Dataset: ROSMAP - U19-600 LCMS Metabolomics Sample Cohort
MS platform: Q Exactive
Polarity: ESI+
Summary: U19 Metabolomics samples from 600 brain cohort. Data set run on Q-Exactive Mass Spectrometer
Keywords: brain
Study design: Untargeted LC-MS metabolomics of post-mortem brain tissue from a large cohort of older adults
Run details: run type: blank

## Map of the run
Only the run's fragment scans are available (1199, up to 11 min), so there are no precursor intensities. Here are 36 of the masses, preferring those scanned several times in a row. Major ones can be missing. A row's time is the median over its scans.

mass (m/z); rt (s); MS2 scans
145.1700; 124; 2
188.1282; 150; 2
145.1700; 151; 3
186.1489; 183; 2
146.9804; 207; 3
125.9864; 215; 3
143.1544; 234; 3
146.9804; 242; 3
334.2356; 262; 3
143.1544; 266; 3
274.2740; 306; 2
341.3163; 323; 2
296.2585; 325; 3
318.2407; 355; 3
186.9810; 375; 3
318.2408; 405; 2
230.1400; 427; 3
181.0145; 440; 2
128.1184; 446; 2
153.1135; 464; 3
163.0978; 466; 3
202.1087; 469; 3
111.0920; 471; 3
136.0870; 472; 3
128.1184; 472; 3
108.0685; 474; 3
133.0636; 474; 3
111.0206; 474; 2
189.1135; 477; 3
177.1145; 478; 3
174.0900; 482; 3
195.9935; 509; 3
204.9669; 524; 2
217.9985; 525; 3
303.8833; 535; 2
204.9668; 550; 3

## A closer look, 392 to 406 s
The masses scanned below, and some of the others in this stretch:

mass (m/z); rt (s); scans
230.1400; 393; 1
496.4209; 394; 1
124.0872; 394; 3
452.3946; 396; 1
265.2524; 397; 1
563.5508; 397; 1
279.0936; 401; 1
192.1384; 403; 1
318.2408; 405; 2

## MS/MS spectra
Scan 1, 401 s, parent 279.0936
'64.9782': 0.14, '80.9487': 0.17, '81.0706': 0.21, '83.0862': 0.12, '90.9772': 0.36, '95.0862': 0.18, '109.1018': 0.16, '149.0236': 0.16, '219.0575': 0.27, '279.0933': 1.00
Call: Ion formula probably C18H16OP+.

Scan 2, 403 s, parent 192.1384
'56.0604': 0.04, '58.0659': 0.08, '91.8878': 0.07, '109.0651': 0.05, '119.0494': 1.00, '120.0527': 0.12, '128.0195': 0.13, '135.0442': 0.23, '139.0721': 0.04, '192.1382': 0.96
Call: The ion is C12H18NO+. Confidence 0.98. Likely class: Benzene and substituted derivatives. A better scan would help confirm this.

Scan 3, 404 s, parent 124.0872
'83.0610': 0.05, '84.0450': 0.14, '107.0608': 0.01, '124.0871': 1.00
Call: Neutral losses: NH3 to 107.0608. The ion is C6H10N3+.

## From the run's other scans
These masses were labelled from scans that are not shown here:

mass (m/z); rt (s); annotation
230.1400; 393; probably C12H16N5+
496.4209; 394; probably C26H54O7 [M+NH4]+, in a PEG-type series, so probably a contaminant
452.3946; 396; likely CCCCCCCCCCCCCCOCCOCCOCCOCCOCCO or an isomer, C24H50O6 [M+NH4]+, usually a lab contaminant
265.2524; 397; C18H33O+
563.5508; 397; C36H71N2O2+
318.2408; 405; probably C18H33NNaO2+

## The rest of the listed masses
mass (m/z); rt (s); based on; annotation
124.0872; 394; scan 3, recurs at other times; probably C6H10N3+ (perhaps background, or a peak's tail)
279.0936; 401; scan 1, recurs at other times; tentatively C18H16OP+ (perhaps background, or a peak's tail)
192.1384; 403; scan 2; probably C12H18NO+